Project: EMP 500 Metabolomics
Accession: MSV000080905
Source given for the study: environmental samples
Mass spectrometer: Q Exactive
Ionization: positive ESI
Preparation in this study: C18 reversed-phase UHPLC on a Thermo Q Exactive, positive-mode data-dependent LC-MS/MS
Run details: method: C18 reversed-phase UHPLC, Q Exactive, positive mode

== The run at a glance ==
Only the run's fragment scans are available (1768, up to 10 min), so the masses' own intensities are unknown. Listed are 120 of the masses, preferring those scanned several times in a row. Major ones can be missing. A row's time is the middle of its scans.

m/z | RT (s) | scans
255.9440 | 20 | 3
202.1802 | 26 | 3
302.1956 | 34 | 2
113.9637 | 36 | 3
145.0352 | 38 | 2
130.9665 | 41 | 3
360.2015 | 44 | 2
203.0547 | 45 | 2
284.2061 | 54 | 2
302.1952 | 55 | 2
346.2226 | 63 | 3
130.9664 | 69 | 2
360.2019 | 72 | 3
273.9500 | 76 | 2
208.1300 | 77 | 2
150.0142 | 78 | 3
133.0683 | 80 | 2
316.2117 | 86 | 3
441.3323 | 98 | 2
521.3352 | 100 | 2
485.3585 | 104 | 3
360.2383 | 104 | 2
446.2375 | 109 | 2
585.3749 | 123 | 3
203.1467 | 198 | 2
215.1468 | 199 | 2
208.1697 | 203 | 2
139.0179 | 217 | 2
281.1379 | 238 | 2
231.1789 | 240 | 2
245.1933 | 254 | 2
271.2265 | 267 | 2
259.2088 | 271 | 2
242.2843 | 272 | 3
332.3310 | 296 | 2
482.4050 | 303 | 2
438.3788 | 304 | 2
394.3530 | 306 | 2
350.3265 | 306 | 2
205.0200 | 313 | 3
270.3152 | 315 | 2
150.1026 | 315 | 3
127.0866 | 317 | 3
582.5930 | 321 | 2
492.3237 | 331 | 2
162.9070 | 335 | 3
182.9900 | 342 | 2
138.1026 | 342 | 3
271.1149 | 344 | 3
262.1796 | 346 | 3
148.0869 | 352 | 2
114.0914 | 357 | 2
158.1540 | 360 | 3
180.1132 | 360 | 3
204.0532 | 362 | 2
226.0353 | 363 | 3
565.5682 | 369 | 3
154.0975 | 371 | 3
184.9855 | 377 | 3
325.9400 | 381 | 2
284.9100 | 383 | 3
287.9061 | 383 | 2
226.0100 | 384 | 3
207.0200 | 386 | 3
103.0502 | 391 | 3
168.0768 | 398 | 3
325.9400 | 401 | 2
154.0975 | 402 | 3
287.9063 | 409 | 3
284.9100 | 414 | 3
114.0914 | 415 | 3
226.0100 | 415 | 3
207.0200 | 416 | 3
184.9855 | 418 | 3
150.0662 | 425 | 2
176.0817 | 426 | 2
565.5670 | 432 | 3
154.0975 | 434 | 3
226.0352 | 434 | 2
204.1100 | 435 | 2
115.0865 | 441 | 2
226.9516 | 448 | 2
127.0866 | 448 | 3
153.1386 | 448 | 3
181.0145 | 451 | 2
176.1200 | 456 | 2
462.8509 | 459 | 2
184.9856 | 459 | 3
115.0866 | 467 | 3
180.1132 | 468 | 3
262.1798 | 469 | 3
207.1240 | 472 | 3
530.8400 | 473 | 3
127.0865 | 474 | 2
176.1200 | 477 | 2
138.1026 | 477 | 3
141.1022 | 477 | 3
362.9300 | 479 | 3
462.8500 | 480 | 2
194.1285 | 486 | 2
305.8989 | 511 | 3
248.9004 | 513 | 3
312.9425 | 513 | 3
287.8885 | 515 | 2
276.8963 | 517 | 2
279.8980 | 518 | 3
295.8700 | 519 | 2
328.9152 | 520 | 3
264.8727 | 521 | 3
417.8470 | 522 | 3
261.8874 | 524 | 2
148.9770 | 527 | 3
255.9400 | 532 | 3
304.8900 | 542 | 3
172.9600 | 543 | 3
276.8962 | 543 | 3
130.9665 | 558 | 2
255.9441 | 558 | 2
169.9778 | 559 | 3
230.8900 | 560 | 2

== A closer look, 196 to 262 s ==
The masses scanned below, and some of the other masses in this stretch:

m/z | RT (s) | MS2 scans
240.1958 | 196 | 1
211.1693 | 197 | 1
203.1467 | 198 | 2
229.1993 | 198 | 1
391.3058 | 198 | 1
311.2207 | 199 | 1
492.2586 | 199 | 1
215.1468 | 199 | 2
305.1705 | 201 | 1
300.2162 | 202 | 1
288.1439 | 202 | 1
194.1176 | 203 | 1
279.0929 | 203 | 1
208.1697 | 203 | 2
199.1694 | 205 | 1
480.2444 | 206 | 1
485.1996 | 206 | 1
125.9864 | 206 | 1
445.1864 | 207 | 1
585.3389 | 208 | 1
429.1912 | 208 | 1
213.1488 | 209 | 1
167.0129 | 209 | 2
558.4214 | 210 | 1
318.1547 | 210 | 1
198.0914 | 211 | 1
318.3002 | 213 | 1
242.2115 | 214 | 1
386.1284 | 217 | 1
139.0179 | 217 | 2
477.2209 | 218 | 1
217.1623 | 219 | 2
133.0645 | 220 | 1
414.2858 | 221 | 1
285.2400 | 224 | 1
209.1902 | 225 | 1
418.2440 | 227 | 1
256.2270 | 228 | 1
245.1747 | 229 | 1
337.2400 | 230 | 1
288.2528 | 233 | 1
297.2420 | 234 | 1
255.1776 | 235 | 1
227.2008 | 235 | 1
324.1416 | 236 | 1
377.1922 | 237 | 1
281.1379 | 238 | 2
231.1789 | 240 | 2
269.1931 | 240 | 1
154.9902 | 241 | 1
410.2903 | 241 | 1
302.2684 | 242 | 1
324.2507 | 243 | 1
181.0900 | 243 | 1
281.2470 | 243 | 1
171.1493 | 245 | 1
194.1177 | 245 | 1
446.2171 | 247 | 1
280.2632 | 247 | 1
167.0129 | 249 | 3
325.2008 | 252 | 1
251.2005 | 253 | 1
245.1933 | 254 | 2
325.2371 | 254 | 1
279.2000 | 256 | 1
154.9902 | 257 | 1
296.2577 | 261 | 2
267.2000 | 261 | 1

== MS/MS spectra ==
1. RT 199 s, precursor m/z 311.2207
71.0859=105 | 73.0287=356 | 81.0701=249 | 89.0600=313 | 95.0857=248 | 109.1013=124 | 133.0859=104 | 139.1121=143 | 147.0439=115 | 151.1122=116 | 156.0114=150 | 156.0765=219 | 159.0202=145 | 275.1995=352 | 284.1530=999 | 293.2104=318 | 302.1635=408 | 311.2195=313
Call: Tentative composition C18H31O4+. A better scan would help confirm this.
Fragment ions: 71.0859 C5H11+; 73.0287 C3H5O2+; 81.0701 C6H9+; 95.0857 C7H11+; 109.1013 C8H13+; 139.1121 C9H15O+; 147.0439 C9H7O2+; 151.1122 C10H15O+; 275.1995 C18H27O2+ loss of 2 H2O; 293.2104 C18H29O3+ loss of H2O; 311.2195 C18H31O4+ (precursor)

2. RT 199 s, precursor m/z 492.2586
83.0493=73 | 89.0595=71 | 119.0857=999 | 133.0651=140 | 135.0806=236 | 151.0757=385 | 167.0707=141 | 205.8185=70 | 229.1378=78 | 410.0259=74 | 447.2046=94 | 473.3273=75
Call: Low-mass fragments fit 119.0857 C9H11+, 89.0595 C4H9O2+. Candidate ion formulas, none certain: C26H38NO8+, score 0.38. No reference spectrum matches.

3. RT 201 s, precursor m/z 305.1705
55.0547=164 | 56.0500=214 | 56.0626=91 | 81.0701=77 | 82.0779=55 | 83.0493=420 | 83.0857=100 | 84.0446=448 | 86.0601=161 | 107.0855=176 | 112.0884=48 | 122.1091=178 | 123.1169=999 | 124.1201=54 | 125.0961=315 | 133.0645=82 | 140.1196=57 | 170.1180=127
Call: Candidate ion formulas, none certain: C13H25N2O6+, score 0.86. If right, neutral C13H24N2O6, [M+H]+. Assuming C13H25N2O6+: fragments: 170.1180 C9H16NO2+, 133.0645 C9H9O+, 125.0961 C8H13O+, 123.1169 C9H15+, 107.0855 C8H11+, 86.0601 C4H8NO+, 84.0446 C4H6NO+, 83.0857 C6H11+, 83.0493 C5H7O+, 81.0701 C6H9+, 56.0500 C3H6N+, 55.0547 C4H7+. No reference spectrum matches.

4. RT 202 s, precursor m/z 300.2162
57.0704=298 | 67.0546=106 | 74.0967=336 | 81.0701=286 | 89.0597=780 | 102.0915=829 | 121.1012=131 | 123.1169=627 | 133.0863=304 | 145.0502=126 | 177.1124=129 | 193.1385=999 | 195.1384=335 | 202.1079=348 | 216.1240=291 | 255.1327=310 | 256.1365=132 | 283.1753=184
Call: Tentative composition C16H30NO4+. A better scan would help confirm this.
Fragment ions: 57.0704 C4H9+; 67.0546 C5H7+; 74.0967 C4H12N+; 81.0701 C6H9+; 102.0915 C5H12NO+; 121.1012 C9H13+; 123.1169 C9H15+; 145.0502 C6H9O4+; 195.1384 C12H19O2+; 202.1079 C9H16NO4+ loss of C7H14; 216.1240 C10H18NO4+ loss of C6H12

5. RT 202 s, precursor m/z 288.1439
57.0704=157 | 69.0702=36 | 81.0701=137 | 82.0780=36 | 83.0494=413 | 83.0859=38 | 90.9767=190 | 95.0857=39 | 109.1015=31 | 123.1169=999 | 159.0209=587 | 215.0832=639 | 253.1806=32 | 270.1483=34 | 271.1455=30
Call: Low-mass fragments fit 123.1169 C9H15+, 81.0701 C6H9+, 57.0704 C4H9+. No confident formula. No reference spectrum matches.

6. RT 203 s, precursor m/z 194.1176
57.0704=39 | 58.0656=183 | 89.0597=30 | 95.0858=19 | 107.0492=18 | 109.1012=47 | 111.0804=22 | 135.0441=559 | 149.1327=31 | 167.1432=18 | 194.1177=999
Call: C11H16NO2+; most likely C11H16NO2 as [M]+. No structure assigned.
Fragment ions: 57.0704 C4H9+; 58.0656 C3H8N+; 109.1012 C8H13+ loss of C3H3NO2; 135.0441 C8H7O2+ loss of C3H9N; 194.1177 C11H16NO2+ (precursor)
Possible structures for C11H16NO2 [M]+ (probability): 46% (4-carboxyphenyl)methyl-trimethylazanium, C[N+](C)(C)Cc1ccc(C(=O)O)cc1; 54% not listed

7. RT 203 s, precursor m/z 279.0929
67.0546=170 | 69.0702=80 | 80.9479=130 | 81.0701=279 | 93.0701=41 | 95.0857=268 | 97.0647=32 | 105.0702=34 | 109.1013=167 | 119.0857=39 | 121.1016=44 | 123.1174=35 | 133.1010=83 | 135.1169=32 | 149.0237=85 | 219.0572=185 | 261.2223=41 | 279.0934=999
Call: Ion formula C18H16OP+; adduct and structure open.

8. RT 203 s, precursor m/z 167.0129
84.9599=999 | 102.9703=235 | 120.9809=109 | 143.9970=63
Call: Reads as inorganic or metal-containing ion.

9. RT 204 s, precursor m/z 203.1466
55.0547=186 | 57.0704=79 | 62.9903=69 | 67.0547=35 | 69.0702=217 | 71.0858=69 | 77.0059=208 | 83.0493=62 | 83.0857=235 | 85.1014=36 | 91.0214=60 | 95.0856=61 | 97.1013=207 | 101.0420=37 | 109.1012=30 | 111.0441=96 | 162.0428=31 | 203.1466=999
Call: C11H23OS+; most likely C11H22OS as [M+H]+. No structure assigned.
Fragment ions: 55.0547 C4H7+; 57.0704 C4H9+; 62.9903 CH3OS+; 67.0547 C5H7+; 69.0702 C5H9+; 71.0858 C5H11+; 77.0059 C2H5OS+; 83.0493 C5H7O+; 83.0857 C6H11+; 85.1014 C6H13+; 91.0214 C3H7OS+; 95.0856 C7H11+; 97.1013 C7H13+; 101.0420 C5H9S+; 109.1012 C8H13+; 203.1466 C11H23OS+ (precursor)

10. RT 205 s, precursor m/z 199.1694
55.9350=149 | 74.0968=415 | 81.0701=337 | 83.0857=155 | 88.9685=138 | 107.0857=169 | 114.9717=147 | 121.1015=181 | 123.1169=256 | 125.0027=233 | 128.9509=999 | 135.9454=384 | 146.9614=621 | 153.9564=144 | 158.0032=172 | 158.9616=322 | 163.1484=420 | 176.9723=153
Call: C12H23O2+; most likely C12H22O2 as [M+H]+. No structure assigned. Much of the strong signal is not assigned to this ion.

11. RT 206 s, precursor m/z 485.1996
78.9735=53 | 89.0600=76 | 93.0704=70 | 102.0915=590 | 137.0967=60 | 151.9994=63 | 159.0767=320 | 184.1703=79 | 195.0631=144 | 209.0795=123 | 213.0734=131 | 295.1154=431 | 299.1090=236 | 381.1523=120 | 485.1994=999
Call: C21H34NaO11+; most likely C21H34O11 as [M+Na]+. No structure assigned. Class: Carboxylic acids and derivatives. A better scan would help confirm this.
Fragment ions: 89.0600 C4H9O2+; 93.0704 C7H9+; 137.0967 C9H13O+; 195.0631 C8H12NaO4+; 209.0795 C9H14NaO4+; 213.0734 C8H14NaO5+; 295.1154 C13H20NaO6+; 299.1090 C12H20NaO7+; 485.1994 C21H34NaO11+ (precursor)

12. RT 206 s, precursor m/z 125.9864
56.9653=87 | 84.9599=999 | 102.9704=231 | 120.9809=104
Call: Likely calcium adduct ion: CaC3H4NO2+.

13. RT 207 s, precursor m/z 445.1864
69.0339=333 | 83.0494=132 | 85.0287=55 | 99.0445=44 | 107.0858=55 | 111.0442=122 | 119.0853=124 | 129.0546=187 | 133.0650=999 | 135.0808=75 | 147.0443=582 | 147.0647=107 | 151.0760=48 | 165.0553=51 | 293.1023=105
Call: Candidate ion formulas, none certain: C24H29O8+, score 0.51. Assuming C24H29O8+: assigned product ions: 293.1023 C15H17O6+, 165.0553 C9H9O3+, 151.0760 C9H11O2+, 147.0647 C6H11O4+, 147.0443 C9H7O2+, 135.0808 C9H11O+, 133.0650 C9H9O+, 129.0546 C6H9O3+, 119.0853 C9H11+, 111.0442 C6H7O2+, 107.0858 C8H11+, 99.0445 C5H7O2+, 85.0287 C4H5O2+, 83.0494 C5H7O+, 69.0339 C4H5O+. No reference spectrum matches.

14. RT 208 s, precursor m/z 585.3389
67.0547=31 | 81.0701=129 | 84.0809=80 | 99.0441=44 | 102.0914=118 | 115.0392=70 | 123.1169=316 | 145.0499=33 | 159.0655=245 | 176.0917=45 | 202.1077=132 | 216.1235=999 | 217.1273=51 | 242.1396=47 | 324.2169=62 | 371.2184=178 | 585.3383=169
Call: Tentative composition C29H49N2O10+.
Fragment ions: 81.0701 C6H9+; 84.0809 C5H10N+; 99.0441 C5H7O2+; 102.0914 C5H12NO+; 115.0392 C5H7O3+; 123.1169 C9H15+; 159.0655 C7H11O4+; 176.0917 C7H14NO4+; 202.1077 C9H16NO4+; 216.1235 C10H18NO4+; 242.1396 C12H20NO4+; 324.2169 C18H30NO4+; 371.2184 C18H31N2O6+; 585.3383 C29H49N2O10+ (precursor)

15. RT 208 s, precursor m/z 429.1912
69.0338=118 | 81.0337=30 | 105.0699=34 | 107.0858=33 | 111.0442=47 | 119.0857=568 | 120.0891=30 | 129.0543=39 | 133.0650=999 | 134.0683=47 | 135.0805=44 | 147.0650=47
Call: Tentative composition C24H29O7+.
Fragment ions: 69.0338 C4H5O+; 111.0442 C6H7O2+; 119.0857 C9H11+; 133.0650 C9H9O+; 135.0805 C9H11O+; 147.0650 C6H11O4+

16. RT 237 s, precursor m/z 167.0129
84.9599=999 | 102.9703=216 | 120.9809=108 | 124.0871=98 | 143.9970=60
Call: Reads as inorganic or metal-containing ion.

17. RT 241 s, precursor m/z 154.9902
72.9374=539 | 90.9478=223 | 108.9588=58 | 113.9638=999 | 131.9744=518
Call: Reads as inorganic or metal-containing ion.

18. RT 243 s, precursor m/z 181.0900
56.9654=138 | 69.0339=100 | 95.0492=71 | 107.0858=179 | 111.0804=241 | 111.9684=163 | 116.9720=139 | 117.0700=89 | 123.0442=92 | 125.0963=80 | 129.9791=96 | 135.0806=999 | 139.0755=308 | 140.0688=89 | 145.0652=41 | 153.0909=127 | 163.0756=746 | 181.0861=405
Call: No confident formula. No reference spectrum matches.

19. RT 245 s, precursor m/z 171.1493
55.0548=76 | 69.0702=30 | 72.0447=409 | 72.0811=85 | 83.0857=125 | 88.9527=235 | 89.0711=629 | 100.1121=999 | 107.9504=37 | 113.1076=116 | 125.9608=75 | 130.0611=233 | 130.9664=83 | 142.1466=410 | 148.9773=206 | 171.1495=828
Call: C9H19N2O+; most likely C9H18N2O as [M+H]+. No structure assigned.
Fragment ions: 55.0548 C4H7+; 72.0447 C3H6NO+ loss of C6H13N; 72.0811 C4H10N+ loss of C5H9NO; 83.0857 C6H11+ loss of C3H8N2O; 89.0711 C3H9N2O+ loss of C6H10; 100.1121 C6H14N+ loss of C3H5NO; 113.1076 C6H13N2+ loss of C3H6O; 171.1495 C9H19N2O+ (precursor)
Possible structures for C9H18N2O [M+H]+ (probability): 33% 3-Cyclohexyl-1,1-dimethylurea, CN(C)C(=O)NC1CCCCC1; 4% 1-Cyclohexyl-3-ethylurea, CCNC(=O)NC1CCCCC1; 63% not listed

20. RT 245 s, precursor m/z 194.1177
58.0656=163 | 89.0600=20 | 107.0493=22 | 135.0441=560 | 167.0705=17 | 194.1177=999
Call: C11H16NO2+; most likely C11H16NO2 as [M]+. No structure assigned.
Fragment ions: 58.0656 C3H8N+; 135.0441 C8H7O2+ loss of C3H9N; 194.1177 C11H16NO2+ (precursor)
Possible structures for C11H16NO2 [M]+ (probability): 57% (4-carboxyphenyl)methyl-trimethylazanium, C[N+](C)(C)Cc1ccc(C(=O)O)cc1; 6% (3-carboxyphenyl)methyl-trimethylazanium, C[N+](C)(C)Cc1cccc(C(=O)O)c1; 37% not listed

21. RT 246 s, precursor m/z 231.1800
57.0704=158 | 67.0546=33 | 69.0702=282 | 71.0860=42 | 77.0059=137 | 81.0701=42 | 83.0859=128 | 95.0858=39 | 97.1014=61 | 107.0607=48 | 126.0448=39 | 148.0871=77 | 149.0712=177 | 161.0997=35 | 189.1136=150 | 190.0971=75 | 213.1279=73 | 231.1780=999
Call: Low-mass fragments fit 83.0859 C6H11+, 71.0860 C5H11+, 69.0702 C5H9+, 57.0704 C4H9+. No confident formula. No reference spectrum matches.

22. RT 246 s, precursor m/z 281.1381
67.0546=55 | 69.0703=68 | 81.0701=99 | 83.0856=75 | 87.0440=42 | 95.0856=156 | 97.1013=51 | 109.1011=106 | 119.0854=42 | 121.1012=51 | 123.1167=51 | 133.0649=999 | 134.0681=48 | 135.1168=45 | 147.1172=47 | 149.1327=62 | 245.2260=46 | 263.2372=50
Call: C15H21O5+; most likely C15H20O5 as [M+H]+. No structure assigned.
Fragment ions: 67.0546 C5H7+; 69.0703 C5H9+; 81.0701 C6H9+; 83.0856 C6H11+; 87.0440 C4H7O2+; 95.0856 C7H11+; 97.1013 C7H13+; 109.1011 C8H13+; 119.0854 C9H11+; 121.1012 C9H13+; 123.1167 C9H15+; 133.0649 C9H9O+; 135.1168 C10H15+; 147.1172 C11H15+; 149.1327 C11H17+

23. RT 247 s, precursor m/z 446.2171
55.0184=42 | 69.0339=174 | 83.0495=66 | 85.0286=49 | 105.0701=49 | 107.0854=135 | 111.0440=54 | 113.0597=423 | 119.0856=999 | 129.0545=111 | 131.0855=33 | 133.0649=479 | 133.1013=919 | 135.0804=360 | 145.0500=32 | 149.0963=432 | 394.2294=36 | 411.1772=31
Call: Low-mass fragments fit 133.1013 C10H13+, 119.0856 C9H11+, 107.0854 C8H11+. Candidate ion formulas, none certain: C24H32NO7+, score 0.49. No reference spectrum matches.

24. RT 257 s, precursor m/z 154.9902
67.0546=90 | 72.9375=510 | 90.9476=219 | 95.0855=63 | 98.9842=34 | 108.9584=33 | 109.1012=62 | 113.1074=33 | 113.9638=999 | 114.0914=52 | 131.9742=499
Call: Reads as inorganic or metal-containing ion.

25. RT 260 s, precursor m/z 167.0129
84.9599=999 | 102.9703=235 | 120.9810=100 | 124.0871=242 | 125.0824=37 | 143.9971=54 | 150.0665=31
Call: Likely calcium adduct ion: CaC5H7N2O2+.

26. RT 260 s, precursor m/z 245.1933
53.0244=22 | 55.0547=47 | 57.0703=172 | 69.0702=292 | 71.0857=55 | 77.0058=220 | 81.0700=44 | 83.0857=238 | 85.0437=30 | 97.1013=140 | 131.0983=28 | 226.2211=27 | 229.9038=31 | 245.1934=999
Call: Tentative composition C14H29OS+.
Fragment ions: 55.0547 C4H7+; 57.0703 C4H9+; 69.0702 C5H9+; 71.0857 C5H11+; 77.0058 C2H5OS+; 81.0700 C6H9+; 83.0857 C6H11+; 97.1013 C7H13+; 245.1934 C14H29OS+ (precursor)

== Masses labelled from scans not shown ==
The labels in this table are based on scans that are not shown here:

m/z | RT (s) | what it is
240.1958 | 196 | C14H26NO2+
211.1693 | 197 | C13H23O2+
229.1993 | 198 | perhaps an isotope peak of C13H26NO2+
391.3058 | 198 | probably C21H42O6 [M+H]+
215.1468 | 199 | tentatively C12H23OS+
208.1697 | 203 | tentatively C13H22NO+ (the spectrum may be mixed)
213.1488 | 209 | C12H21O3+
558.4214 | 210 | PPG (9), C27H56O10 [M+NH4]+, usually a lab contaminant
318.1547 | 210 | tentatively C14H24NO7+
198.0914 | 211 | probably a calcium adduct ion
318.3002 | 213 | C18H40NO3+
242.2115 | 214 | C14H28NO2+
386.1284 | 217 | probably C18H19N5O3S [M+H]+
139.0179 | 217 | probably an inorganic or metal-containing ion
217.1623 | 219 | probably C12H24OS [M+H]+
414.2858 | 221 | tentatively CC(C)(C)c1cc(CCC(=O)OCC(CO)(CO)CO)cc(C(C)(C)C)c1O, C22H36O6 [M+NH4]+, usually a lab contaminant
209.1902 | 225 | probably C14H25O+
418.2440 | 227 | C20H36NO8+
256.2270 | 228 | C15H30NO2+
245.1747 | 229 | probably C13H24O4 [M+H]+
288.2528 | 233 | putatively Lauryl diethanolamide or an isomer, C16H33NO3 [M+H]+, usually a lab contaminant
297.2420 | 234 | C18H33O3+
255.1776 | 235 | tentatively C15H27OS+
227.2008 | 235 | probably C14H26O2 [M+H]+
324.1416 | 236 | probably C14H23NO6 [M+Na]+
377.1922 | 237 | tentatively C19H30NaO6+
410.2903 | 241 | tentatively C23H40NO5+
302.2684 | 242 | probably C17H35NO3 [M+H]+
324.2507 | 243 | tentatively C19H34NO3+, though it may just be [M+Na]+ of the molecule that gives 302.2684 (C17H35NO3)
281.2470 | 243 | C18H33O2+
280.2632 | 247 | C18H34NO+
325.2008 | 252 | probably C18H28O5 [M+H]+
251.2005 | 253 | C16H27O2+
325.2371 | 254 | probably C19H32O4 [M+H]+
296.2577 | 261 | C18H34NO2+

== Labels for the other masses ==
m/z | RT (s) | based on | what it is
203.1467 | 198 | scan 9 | probably C11H22OS [M+H]+
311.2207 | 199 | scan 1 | tentatively C18H31O4+
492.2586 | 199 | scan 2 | no label
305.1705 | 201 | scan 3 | no label
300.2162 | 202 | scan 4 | tentatively C16H30NO4+
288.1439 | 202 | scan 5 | no label
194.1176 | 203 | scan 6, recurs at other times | probably C11H16NO2 [M]+ (perhaps background, or a peak's tail)
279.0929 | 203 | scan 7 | probably C18H16OP+
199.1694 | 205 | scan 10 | probably C12H22O2 [M+H]+ (the spectrum may be mixed)
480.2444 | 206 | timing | probably [M+NH4]+ of the molecule that gives 485.1996 (C21H34O11)
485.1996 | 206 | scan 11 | probably C21H34O11 [M+Na]+
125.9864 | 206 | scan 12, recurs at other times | probably a calcium adduct ion (perhaps background, or a peak's tail)
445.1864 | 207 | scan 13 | no label
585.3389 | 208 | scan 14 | tentatively C29H49N2O10+
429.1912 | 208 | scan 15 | tentatively C24H29O7+
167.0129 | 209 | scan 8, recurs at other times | probably an inorganic or metal-containing ion (perhaps background, or a peak's tail)
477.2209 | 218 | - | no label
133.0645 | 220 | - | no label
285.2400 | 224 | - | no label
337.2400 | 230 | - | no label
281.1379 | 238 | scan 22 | probably C15H20O5 [M+H]+
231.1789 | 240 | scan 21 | no label
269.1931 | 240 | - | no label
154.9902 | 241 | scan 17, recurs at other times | probably an inorganic or metal-containing ion (perhaps background, or a peak's tail)
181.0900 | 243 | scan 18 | no label
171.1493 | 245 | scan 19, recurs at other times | probably C9H18N2O [M+H]+ (perhaps background, or a peak's tail)
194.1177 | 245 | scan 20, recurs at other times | probably C11H16NO2 [M]+ (perhaps background, or a peak's tail)
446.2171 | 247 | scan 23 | no label
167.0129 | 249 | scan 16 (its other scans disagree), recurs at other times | probably an inorganic or metal-containing ion (perhaps background, or a peak's tail)
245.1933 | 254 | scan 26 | tentatively C14H29OS+
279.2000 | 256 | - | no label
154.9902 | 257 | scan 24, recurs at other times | probably an inorganic or metal-containing ion (perhaps background, or a peak's tail)
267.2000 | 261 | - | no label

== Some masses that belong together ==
- At 206 s, 2 masses probably come from one molecule, C21H34O11: 485.1996 [M+Na]+ and 480.2444 [M+NH4]+.